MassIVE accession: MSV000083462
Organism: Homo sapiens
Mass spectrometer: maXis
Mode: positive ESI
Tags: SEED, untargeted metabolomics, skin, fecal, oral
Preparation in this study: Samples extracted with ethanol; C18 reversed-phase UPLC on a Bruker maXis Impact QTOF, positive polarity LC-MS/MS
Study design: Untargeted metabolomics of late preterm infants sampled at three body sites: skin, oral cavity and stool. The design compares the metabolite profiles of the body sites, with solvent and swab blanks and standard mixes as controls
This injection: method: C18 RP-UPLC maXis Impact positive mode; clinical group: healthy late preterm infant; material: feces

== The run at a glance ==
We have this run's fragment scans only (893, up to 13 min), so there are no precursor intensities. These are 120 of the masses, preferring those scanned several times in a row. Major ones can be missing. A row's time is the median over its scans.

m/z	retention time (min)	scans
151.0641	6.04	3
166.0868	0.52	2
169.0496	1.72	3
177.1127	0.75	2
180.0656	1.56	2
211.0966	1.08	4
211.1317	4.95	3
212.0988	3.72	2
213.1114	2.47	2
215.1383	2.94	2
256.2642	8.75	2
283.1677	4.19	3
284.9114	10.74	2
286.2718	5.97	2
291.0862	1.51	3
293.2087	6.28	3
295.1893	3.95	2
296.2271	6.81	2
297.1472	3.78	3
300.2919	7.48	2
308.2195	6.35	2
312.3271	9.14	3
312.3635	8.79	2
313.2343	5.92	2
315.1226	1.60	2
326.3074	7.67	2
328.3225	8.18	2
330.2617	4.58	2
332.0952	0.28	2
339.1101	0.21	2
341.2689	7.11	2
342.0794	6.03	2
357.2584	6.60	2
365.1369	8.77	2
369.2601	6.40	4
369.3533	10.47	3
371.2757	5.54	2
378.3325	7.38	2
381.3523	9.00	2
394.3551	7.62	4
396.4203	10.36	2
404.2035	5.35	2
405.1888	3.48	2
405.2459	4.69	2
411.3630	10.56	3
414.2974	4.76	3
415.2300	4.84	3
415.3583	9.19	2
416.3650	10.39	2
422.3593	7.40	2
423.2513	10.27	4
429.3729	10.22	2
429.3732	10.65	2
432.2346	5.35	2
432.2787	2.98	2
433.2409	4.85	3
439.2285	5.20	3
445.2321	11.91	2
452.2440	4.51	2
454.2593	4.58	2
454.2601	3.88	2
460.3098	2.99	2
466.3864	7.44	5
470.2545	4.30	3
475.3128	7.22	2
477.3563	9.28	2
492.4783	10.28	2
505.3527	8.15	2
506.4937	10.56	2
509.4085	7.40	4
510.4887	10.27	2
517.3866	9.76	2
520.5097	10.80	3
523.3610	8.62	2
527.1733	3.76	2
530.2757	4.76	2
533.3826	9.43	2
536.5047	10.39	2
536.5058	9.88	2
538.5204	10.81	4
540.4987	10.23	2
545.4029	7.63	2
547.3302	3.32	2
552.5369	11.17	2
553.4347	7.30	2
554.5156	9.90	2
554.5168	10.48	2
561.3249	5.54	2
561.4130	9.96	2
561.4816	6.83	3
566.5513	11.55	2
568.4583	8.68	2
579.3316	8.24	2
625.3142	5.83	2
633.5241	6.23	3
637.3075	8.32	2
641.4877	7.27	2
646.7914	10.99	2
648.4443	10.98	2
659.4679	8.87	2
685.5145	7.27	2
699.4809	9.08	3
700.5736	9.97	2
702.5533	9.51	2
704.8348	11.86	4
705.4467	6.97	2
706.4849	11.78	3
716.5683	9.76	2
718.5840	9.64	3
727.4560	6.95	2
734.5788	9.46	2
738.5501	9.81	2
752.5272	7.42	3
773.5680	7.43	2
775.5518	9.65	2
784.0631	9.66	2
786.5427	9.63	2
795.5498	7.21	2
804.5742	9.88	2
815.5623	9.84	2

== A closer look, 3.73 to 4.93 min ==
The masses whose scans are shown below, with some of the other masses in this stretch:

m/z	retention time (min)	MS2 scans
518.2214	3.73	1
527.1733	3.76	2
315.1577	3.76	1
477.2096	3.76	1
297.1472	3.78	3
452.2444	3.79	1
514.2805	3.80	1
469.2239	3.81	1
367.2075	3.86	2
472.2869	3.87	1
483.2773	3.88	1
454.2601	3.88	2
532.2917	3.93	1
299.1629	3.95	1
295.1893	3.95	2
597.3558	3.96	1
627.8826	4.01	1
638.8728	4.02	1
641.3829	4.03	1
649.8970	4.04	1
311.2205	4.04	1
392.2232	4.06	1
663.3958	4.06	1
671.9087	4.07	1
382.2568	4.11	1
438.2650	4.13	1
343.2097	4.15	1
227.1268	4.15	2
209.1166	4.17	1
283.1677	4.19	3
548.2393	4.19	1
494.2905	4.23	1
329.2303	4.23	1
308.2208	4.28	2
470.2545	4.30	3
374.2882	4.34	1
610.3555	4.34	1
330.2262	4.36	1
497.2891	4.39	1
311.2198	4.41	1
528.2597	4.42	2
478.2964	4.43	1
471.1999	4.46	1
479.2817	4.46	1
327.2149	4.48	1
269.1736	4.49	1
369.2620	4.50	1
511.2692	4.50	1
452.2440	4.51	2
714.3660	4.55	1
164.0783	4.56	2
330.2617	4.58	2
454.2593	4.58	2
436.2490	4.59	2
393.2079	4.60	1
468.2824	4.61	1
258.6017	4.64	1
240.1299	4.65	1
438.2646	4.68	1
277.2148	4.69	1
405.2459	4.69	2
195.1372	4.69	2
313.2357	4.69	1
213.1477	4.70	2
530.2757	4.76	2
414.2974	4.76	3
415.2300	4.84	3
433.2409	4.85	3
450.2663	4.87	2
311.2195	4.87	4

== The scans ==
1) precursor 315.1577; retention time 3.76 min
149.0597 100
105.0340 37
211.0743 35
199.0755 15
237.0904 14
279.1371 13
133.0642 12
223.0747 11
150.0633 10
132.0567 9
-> C19H23O4+; most likely C19H22O4 as [M+H]+. No structure assigned. (p = 0.91).
Assigned peaks:
- 105.0340 = C7H5O+
- 133.0642 = C9H9O+
- 149.0597 = C9H9O2+
- 199.0755 = C13H11O2+
- 211.0743 = C14H11O2+
- 237.0904 = C16H13O2+
- 279.1371 = C19H19O2+

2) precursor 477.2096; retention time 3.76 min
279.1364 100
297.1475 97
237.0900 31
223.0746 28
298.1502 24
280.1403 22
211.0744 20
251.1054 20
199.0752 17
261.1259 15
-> C25H33O9+; most likely C25H32O9 as [M+H]+. No structure assigned. (p = 0.99).
Assigned peaks:
- 199.0752 = C13H11O2+
- 211.0744 = C14H11O2+
- 223.0746 = C15H11O2+
- 237.0900 = C16H13O2+
- 251.1054 = C17H15O2+
- 261.1259 = C19H17O+
- 279.1364 = C19H19O2+
- 297.1475 = C19H21O3+

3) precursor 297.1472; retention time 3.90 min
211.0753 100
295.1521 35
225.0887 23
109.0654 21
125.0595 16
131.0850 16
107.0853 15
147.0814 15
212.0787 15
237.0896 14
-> Appears at about the same time as scan 1, and the two masses fit one molecule, C19H22O4, as [M+H]+ there and [M+H-H2O]+ here. So this ion is probably C19H21O3+.
Assigned peaks:
- 107.0853 = C8H11+
- 109.0654 = C7H9O+
- 125.0595 = C7H9O2+
- 131.0850 = C10H11+
- 147.0814 = C10H11O+
- 211.0753 = C14H11O2+
- 225.0887 = C15H13O2+
- 237.0896 = C16H13O2+

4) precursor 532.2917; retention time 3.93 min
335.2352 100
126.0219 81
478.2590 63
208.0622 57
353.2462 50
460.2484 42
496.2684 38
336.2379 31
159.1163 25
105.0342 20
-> C26H46NO8S+; most likely C26H45NO8S as [M+H]+. No structure assigned. (p = 0.93). Class: Steroids and steroid derivatives.
Ranked candidates for C26H45NO8S [M+H]+:
- CC(CCC(=O)NCCS(=O)(=O)O)C1CCC2(O)C3C(O)CC4CC(O)CC(O)C4(C)C3CCC12C, p=4%
- CC(CCC(=O)NCCS(=O)(=O)O)C1CCC2C3C(O)C(O)C4CC(O)CCC4(C)C3CC(O)C12C (in silico), p=3%
- CC(CCC(=O)NCCS(=O)(=O)O)C1C(O)CC2C3C(O)C(O)C4CC(O)CCC4(C)C3CCC21C (in silico), p=3%
- other, p=90%
Assigned peaks:
- 105.0342 = C7H5O+
- 126.0219 = C2H8NO3S+
- 159.1163 = C12H15+
- 335.2352 = C24H31O+
- 353.2462 = C24H33O2+
- 460.2484 = C26H38NO4S+
- 478.2590 = C26H40NO5S+
- 496.2684 = C26H42NO6S+

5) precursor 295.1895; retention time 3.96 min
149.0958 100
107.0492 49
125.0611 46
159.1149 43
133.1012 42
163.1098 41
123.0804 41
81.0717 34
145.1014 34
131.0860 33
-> Composition C17H27O4+; not identified further. (p = 0.97).
Assigned peaks:
- 81.0717 = C6H9+
- 107.0492 = C7H7O+
- 123.0804 = C8H11O+
- 125.0611 = C7H9O2+
- 131.0860 = C10H11+
- 133.1012 = C10H13+
- 145.1014 = C11H13+
- 149.0958 = C10H13O+

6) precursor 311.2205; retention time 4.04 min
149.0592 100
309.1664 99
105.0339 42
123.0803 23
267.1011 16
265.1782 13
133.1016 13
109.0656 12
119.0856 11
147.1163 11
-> Tentative composition C18H31O4+. (p = 0.52).
Assigned peaks:
- 105.0339 = C7H5O+
- 109.0656 = C7H9O+
- 119.0856 = C9H11+
- 123.0803 = C8H11O+
- 133.1016 = C10H13+
- 147.1163 = C11H15+
- 149.0592 = C9H9O2+
- 265.1782 = C16H25O3+

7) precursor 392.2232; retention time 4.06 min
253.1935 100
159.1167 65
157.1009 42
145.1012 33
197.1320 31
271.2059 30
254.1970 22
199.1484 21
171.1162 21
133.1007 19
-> Tentative composition C22H34NO3S+. (p = 0.69).
Assigned peaks:
- 133.1007 = C10H13+
- 145.1012 = C11H13+
- 157.1009 = C12H13+
- 159.1167 = C12H15+
- 171.1162 = C13H15+
- 197.1320 = C15H17+
- 199.1484 = C15H19+
- 253.1935 = C19H25+
- 271.2059 = C19H27O+

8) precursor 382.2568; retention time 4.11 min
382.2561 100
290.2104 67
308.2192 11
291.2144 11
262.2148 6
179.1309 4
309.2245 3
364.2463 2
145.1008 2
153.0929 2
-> C21H36NO5+; most likely C21H35NO5 as [M+H]+. No structure assigned. (p = 0.84).
Assigned peaks:
- 262.2148 = C17H28NO+
- 290.2104 = C18H28NO2+
- 308.2192 = C18H30NO3+
- 382.2561 = C21H36NO5+ (precursor)

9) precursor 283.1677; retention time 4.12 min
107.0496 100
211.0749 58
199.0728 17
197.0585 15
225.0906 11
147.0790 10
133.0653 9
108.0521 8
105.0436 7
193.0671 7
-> Tentative composition C19H23O2+. (p = 0.70).
Assigned peaks:
- 107.0496 = C7H7O+
- 133.0653 = C9H9O+
- 147.0790 = C10H11O+
- 197.0585 = C13H9O2+
- 211.0749 = C14H11O2+
- 225.0906 = C15H13O2+

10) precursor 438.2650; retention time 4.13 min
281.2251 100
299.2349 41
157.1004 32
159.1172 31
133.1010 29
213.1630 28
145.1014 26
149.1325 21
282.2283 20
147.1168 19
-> C24H40NO4S+; most likely C24H39NO4S as [M+H]+. No structure assigned. (p = 0.85). Class: Steroids and steroid derivatives.
Assigned peaks:
- 133.1010 = C10H13+
- 145.1014 = C11H13+
- 147.1168 = C11H15+
- 149.1325 = C11H17+
- 157.1004 = C12H13+
- 159.1172 = C12H15+
- 213.1630 = C16H21+
- 281.2251 = C21H29+
- 299.2349 = C21H31O+

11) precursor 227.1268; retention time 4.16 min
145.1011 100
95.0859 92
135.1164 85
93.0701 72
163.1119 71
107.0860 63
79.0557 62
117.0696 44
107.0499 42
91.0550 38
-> Tentative composition C12H19O4+. This scan alone may not settle the call. (p = 0.75).
Assigned peaks:
- 79.0557 = C6H7+
- 91.0550 = C7H7+
- 93.0701 = C7H9+
- 95.0859 = C7H11+
- 107.0499 = C7H7O+
- 107.0860 = C8H11+
- 117.0696 = C9H9+
- 135.1164 = C10H15+
- 145.1011 = C11H13+
- 163.1119 = C11H15O+

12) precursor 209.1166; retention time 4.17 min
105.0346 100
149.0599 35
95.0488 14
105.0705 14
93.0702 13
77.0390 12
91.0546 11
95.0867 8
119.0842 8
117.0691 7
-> C12H17O3+; most likely C12H16O3 as [M+H]+. No structure assigned. This scan alone may not settle the call. (p = 0.80).
Ranked candidates for C12H16O3 [M+H]+:
- 2-propoxyethyl benzoate, CCCOCCOC(=O)c1ccccc1, p=24%
- 2-propan-2-yloxyethyl benzoate, CC(C)OCCOC(=O)c1ccccc1, p=6%
- other, p=70%
Assigned peaks:
- 77.0390 = C6H5+
- 91.0546 = C7H7+
- 93.0702 = C7H9+
- 95.0488 = C6H7O+
- 95.0867 = C7H11+
- 105.0346 = C7H5O+
- 105.0705 = C8H9+
- 117.0691 = C9H9+
- 119.0842 = C9H11+
- 149.0599 = C9H9O2+

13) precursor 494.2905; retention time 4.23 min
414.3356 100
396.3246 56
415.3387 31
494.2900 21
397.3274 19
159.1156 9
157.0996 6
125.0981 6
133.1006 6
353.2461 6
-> C27H44NO5S+; most likely C27H43NO5S as [M+H]+. No structure assigned. This scan alone may not settle the call. (p = 0.75).
Assigned peaks:
- 125.0981 = C8H13O+
- 133.1006 = C10H13+
- 157.0996 = C12H13+
- 159.1156 = C12H15+
- 353.2461 = C24H33O2+
- 396.3246 = C27H42NO+
- 414.3356 = C27H44NO2+
- 494.2900 = C27H44NO5S+ (precursor)

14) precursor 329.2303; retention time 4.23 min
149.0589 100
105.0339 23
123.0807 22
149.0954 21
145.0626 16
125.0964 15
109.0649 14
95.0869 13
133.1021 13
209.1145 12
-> Tentative composition C18H33O5+. Another ion of the same compound would help confirm this. (p = 0.67).
Assigned peaks:
- 95.0869 = C7H11+
- 105.0339 = C7H5O+
- 109.0649 = C7H9O+
- 123.0807 = C8H11O+
- 125.0964 = C8H13O+
- 133.1021 = C10H13+
- 149.0589 = C9H9O2+
- 149.0954 = C10H13O+

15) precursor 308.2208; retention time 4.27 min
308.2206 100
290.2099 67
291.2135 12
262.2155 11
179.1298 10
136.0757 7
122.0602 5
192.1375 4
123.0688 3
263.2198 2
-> C18H30NO3+; most likely C18H29NO3 as [M+H]+. No structure assigned. (p = 1.00). Class: Pyridines and derivatives.
Ranked candidates for C18H29NO3 [M+H]+:
- 1-hydroxy-12-(5-hydroxy-6-methylpyridin-2-yl)dodecan-6-one, Cc1nc(CCCCCCC(=O)CCCCCO)ccc1O, p=7%
- CCCCCc1nc(CCCCCCCC(=O)O)ccc1O (in silico), p=6%
- other, p=87%
Assigned peaks:
- 122.0602 = C7H8NO+
- 136.0757 = C8H10NO+
- 192.1375 = C12H18NO+
- 262.2155 = C17H28NO+
- 290.2099 = C18H28NO2+
- 308.2206 = C18H30NO3+ (precursor)

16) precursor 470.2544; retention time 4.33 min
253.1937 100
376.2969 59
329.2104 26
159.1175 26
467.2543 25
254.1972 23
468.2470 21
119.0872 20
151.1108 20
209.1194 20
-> Tentative composition C20H41NO9P+. The call may need more than this one scan. (p = 0.67).
Assigned peaks:
- 119.0872 = C9H11+
- 151.1108 = C10H15O+
- 159.1175 = C12H15+
- 209.1194 = C12H17O3+
- 329.2104 = C14H34O6P+

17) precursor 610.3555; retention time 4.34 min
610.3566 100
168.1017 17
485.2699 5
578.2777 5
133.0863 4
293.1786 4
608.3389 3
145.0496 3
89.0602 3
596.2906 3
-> Tentative composition C32H52NO10+. Another ion of the same compound would help confirm this. (p = 0.70).
Assigned peaks:
- 89.0602 = C4H9O2+
- 133.0863 = C6H13O3+
- 145.0496 = C6H9O4+
- 168.1017 = C9H14NO2+
- 485.2699 = C25H41O9+
- 610.3566 = C32H52NO10+ (precursor)

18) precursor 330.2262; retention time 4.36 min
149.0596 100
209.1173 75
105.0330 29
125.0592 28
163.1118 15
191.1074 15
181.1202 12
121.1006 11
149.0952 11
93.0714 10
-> C17H32NO5+; most likely C17H28O5 as [M+NH4]+. No structure assigned. This scan alone may not settle the call. (p = 0.74).
Assigned peaks:
- 93.0714 = C7H9+
- 105.0330 = C7H5O+
- 121.1006 = C9H13+
- 125.0592 = C7H9O2+
- 149.0596 = C9H9O2+
- 149.0952 = C10H13O+
- 163.1118 = C11H15O+

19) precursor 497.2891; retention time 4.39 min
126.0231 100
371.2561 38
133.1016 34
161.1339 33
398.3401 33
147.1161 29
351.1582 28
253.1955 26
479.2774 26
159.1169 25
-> Tentative composition C27H45O6S+. This scan alone may not settle the call. (p = 0.81).
Assigned peaks:
- 133.1016 = C10H13+
- 147.1161 = C11H15+
- 159.1169 = C12H15+
- 161.1339 = C12H17+
- 253.1955 = C19H25+
- 371.2561 = C24H35O3+

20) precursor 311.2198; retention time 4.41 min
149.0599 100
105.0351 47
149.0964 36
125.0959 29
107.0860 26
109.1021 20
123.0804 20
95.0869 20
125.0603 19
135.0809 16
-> Tentative composition C18H31O4+. This scan alone may not settle the call. (p = 0.77).
Assigned peaks:
- 95.0869 = C7H11+
- 105.0351 = C7H5O+
- 107.0860 = C8H11+
- 109.1021 = C8H13+
- 123.0804 = C8H11O+
- 125.0603 = C7H9O2+
- 125.0959 = C8H13O+
- 135.0809 = C9H11O+
- 149.0599 = C9H9O2+
- 149.0964 = C10H13O+

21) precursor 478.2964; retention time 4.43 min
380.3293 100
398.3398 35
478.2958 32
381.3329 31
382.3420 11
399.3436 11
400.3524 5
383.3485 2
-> Tentative composition C27H44NO4S+. (p = 0.63). Class: Steroids and steroid derivatives.
Assigned peaks:
- 380.3293 = C27H42N+
- 398.3398 = C27H44NO+
- 478.2958 = C27H44NO4S+ (precursor)

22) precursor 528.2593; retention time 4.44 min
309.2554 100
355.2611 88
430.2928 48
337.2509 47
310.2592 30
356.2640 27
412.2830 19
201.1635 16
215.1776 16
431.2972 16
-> C26H42NO8S+; most likely C26H41NO8S as [M+H]+. No structure assigned. (p = 0.81). Class: Steroids and steroid derivatives.
Ranked candidates for C26H41NO8S [M+H]+:
- CC(CCC(=O)NCC(=O)O)C1CCC2C3CCC4CC(OS(=O)(=O)O)CCC4(C)C3CC(=O)C12C (in silico), p=12%
- other, p=88%
Assigned peaks:
- 201.1635 = C15H21+
- 215.1776 = C16H23+
- 309.2554 = C23H33+
- 337.2509 = C24H33O+
- 355.2611 = C24H35O2+

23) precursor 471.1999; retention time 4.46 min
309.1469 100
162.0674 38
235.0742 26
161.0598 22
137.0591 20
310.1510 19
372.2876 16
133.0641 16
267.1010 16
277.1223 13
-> Tentative composition C26H31O8+. (p = 0.75).
Assigned peaks:
- 133.0641 = C9H9O+
- 137.0591 = C8H9O2+
- 161.0598 = C10H9O2+
- 235.0742 = C16H11O2+
- 267.1010 = C17H15O3+
- 277.1223 = C19H17O2+
- 309.1469 = C20H21O3+

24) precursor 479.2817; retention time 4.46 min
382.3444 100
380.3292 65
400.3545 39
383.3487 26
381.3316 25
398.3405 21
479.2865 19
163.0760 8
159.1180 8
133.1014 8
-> Tentative composition C27H43O5S+. Another ion of the same compound would help confirm this. Some main peaks are unassigned, so the spectrum may be mixed.

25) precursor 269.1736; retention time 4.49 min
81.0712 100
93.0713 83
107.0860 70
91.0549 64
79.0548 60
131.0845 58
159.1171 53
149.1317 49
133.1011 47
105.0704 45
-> Tentative composition C15H25O4+. This scan alone may not settle the call. (p = 0.73).
Assigned peaks:
- 79.0548 = C6H7+
- 81.0712 = C6H9+
- 91.0549 = C7H7+
- 93.0713 = C7H9+
- 105.0704 = C8H9+
- 107.0860 = C8H11+
- 131.0845 = C10H11+
- 133.1011 = C10H13+
- 149.1317 = C11H17+
- 159.1171 = C12H15+

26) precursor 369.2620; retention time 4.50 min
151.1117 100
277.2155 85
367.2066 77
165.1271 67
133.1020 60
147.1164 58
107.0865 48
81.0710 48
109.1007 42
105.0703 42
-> C21H37O5+; most likely C21H36O5 as [M+H]+. No structure assigned. (p = 0.80).
Assigned peaks:
- 81.0710 = C6H9+
- 105.0703 = C8H9+
- 107.0865 = C8H11+
- 109.1007 = C8H13+
- 133.1020 = C10H13+
- 147.1164 = C11H15+
- 151.1117 = C10H15O+
- 165.1271 = C11H17O+
- 277.2155 = C18H29O2+

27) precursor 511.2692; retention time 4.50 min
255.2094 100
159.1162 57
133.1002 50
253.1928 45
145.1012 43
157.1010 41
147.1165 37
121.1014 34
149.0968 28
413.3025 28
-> Tentative composition C27H43O7S+. (p = 0.51).
Assigned peaks:
- 121.1014 = C9H13+
- 133.1002 = C10H13+
- 145.1012 = C11H13+
- 147.1165 = C11H15+
- 149.0968 = C10H13O+
- 157.1010 = C12H13+
- 159.1162 = C12H15+
- 253.1928 = C19H25+
- 255.2094 = C19H27+
- 413.3025 = C27H41O3+

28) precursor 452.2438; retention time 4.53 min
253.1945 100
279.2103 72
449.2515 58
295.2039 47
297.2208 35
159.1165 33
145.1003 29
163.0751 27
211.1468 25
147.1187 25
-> Tentative composition C24H38NO5S+. This scan alone may not settle the call. (p = 0.73).
Assigned peaks:
- 145.1003 = C11H13+
- 159.1165 = C12H15+
- 163.0751 = C10H11O2+
- 211.1468 = C16H19+
- 253.1945 = C19H25+
- 279.2103 = C21H27+
- 295.2039 = C21H27O+
- 297.2208 = C21H29O+

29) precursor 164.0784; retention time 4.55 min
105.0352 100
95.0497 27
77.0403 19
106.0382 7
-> Composition C10H11O2+; not identified further. The selected precursor is its M+1 isotope peak. (p = 0.97)

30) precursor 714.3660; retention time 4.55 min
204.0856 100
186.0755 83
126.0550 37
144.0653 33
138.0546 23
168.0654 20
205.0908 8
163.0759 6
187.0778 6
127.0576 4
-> C35H56NO14+; most likely C35H55NO14 as [M+H]+. No structure assigned. (p = 0.85). Class: Steroids and steroid derivatives.
Assigned peaks:
- 126.0550 = C6H8NO2+
- 138.0546 = C7H8NO2+
- 144.0653 = C6H10NO3+
- 163.0759 = C10H11O2+
- 168.0654 = C8H10NO3+
- 186.0755 = C8H12NO4+
- 204.0856 = C8H14NO5+

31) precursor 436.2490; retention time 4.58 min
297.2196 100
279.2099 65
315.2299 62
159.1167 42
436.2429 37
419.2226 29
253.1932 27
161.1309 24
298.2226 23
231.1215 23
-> Tentative composition C20H38NO9+. This scan alone may not settle the call.

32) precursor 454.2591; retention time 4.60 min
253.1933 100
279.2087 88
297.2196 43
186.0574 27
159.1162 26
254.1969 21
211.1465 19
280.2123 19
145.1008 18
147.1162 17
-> Tentative composition C24H40NO5S+. This scan alone may not settle the call. (p = 0.68).
Assigned peaks:
- 145.1008 = C11H13+
- 147.1162 = C11H15+
- 159.1162 = C12H15+
- 211.1465 = C16H19+
- 253.1933 = C19H25+
- 279.2087 = C21H27+
- 297.2196 = C21H29O+

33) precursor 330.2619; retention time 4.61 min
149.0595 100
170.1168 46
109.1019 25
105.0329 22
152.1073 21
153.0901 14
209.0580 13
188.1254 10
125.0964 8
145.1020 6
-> Tentative composition C18H36NO4+. (p = 0.51).
Assigned peaks:
- 105.0329 = C7H5O+
- 109.1019 = C8H13+
- 125.0964 = C8H13O+
- 145.1020 = C11H13+
- 149.0595 = C9H9O2+
- 152.1073 = C9H14NO+
- 153.0901 = C9H13O2+
- 170.1168 = C9H16NO2+

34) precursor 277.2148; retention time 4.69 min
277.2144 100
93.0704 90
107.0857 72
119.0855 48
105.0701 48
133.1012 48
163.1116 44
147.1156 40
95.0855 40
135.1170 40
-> Composition C18H29O2+; not identified further. (p = 1.00).
Assigned peaks:
- 93.0704 = C7H9+
- 95.0855 = C7H11+
- 105.0701 = C8H9+
- 107.0857 = C8H11+
- 119.0855 = C9H11+
- 133.1012 = C10H13+
- 135.1170 = C10H15+
- 147.1156 = C11H15+
- 163.1116 = C11H15O+
- 277.2144 = C18H29O2+ (precursor)

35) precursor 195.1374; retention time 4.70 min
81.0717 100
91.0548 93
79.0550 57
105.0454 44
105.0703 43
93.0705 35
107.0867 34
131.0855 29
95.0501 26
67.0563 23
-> Composition C12H19O2+; not identified further. (p = 1.00).
Assigned peaks:
- 79.0550 = C6H7+
- 81.0717 = C6H9+
- 91.0548 = C7H7+
- 93.0705 = C7H9+
- 95.0501 = C6H7O+
- 105.0703 = C8H9+
- 107.0867 = C8H11+
- 131.0855 = C10H11+

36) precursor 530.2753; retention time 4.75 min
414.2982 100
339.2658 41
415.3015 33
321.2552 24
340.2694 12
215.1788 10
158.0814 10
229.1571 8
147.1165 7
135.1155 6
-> Composition C26H44NO8S+; not identified further. (p = 0.99). Class: Steroids and steroid derivatives.
Assigned peaks:
- 135.1155 = C10H15+
- 147.1165 = C11H15+
- 158.0814 = C7H12NO3+
- 215.1788 = C16H23+
- 229.1571 = C16H21O+
- 321.2552 = C24H33+
- 339.2658 = C24H35O+

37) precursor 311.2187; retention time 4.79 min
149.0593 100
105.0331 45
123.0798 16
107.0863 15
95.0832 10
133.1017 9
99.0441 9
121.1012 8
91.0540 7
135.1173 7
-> Composition C18H31O4+; not identified further. (p = 0.99).
Assigned peaks:
- 91.0540 = C7H7+
- 99.0441 = C5H7O2+
- 105.0331 = C7H5O+
- 107.0863 = C8H11+
- 121.1012 = C9H13+
- 123.0798 = C8H11O+
- 133.1017 = C10H13+
- 135.1173 = C10H15+
- 149.0593 = C9H9O2+

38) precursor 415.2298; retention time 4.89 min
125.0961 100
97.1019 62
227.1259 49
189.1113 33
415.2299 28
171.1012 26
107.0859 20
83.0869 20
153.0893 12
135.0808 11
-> Composition C21H35O8+; not identified further. (p = 0.96).
Assigned peaks:
- 83.0869 = C6H11+
- 97.1019 = C7H13+
- 107.0859 = C8H11+
- 125.0961 = C8H13O+
- 135.0808 = C9H11O+
- 153.0893 = C9H13O2+
- 171.1012 = C9H15O3+
- 189.1113 = C9H17O4+
- 227.1259 = C12H19O4+
- 415.2299 = C21H35O8+ (precursor)

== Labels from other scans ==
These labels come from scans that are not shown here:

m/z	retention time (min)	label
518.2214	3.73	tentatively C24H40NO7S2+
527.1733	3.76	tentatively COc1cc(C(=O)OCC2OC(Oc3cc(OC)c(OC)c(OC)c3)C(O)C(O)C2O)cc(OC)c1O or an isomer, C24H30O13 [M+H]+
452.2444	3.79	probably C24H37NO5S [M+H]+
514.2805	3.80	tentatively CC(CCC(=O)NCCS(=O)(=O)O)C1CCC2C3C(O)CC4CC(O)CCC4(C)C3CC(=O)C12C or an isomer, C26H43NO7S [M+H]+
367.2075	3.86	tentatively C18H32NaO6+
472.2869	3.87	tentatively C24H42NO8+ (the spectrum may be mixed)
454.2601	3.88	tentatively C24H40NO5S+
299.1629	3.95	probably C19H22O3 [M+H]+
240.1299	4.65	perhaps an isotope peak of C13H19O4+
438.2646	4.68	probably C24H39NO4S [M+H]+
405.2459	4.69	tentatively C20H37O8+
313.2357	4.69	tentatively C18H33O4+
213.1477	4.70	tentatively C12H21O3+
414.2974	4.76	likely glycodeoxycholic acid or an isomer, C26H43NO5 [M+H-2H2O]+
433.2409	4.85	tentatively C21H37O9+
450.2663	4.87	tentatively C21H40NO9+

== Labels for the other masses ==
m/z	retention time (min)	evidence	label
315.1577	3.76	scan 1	probably C19H22O4 [M+H]+
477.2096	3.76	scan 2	probably C25H32O9 [M+H]+
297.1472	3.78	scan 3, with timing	probably [M+H-H2O]+ of the molecule that gives 315.1577 (C19H22O4)
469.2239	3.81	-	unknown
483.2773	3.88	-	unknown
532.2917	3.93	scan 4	probably C26H45NO8S [M+H]+
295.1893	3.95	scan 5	C17H27O4+
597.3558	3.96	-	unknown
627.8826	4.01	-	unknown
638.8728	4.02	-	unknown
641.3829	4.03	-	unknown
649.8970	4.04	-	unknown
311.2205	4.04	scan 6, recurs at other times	tentatively C18H31O4+ (perhaps background, or a peak's tail)
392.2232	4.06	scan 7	tentatively C22H34NO3S+
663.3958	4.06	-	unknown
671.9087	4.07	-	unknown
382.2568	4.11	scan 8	probably C21H35NO5 [M+H]+
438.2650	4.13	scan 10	probably C24H39NO4S [M+H]+
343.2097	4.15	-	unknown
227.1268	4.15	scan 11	tentatively C12H19O4+
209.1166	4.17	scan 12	probably C12H16O3 [M+H]+
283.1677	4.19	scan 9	tentatively C19H23O2+
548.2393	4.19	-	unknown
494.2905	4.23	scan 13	probably C27H43NO5S [M+H]+
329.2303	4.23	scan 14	tentatively C18H33O5+
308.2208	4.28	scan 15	probably C18H29NO3 [M+H]+
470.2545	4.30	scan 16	tentatively C20H41NO9P+
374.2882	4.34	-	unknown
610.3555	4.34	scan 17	tentatively C32H52NO10+
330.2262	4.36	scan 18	probably C17H28O5 [M+NH4]+
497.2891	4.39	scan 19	tentatively C27H45O6S+
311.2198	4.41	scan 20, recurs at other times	tentatively C18H31O4+ (perhaps background, or a peak's tail)
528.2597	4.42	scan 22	probably C26H41NO8S [M+H]+
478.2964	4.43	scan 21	tentatively C27H44NO4S+
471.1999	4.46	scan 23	tentatively C26H31O8+
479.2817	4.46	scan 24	tentatively C27H43O5S+ (the spectrum may be mixed)
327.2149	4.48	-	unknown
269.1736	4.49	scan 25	tentatively C15H25O4+
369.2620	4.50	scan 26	probably C21H36O5 [M+H]+
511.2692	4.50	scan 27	tentatively C27H43O7S+
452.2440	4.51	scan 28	tentatively C24H38NO5S+
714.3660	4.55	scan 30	probably C35H55NO14 [M+H]+
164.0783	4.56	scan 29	perhaps an isotope peak of C10H11O2+
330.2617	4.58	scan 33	tentatively C18H36NO4+
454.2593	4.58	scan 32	tentatively C24H40NO5S+
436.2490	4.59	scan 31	tentatively C20H38NO9+
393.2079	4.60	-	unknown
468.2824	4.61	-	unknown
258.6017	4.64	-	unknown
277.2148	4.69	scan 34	C18H29O2+
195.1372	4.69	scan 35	C12H19O2+
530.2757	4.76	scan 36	C26H44NO8S+
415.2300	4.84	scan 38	C21H35O8+
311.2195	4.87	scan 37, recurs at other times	C18H31O4+ (perhaps background, or a peak's tail)

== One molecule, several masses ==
- At 3.76 min, 2 masses probably come from one molecule, C19H22O4: 315.1577 [M+H]+ and 297.1472 [M+H-H2O]+.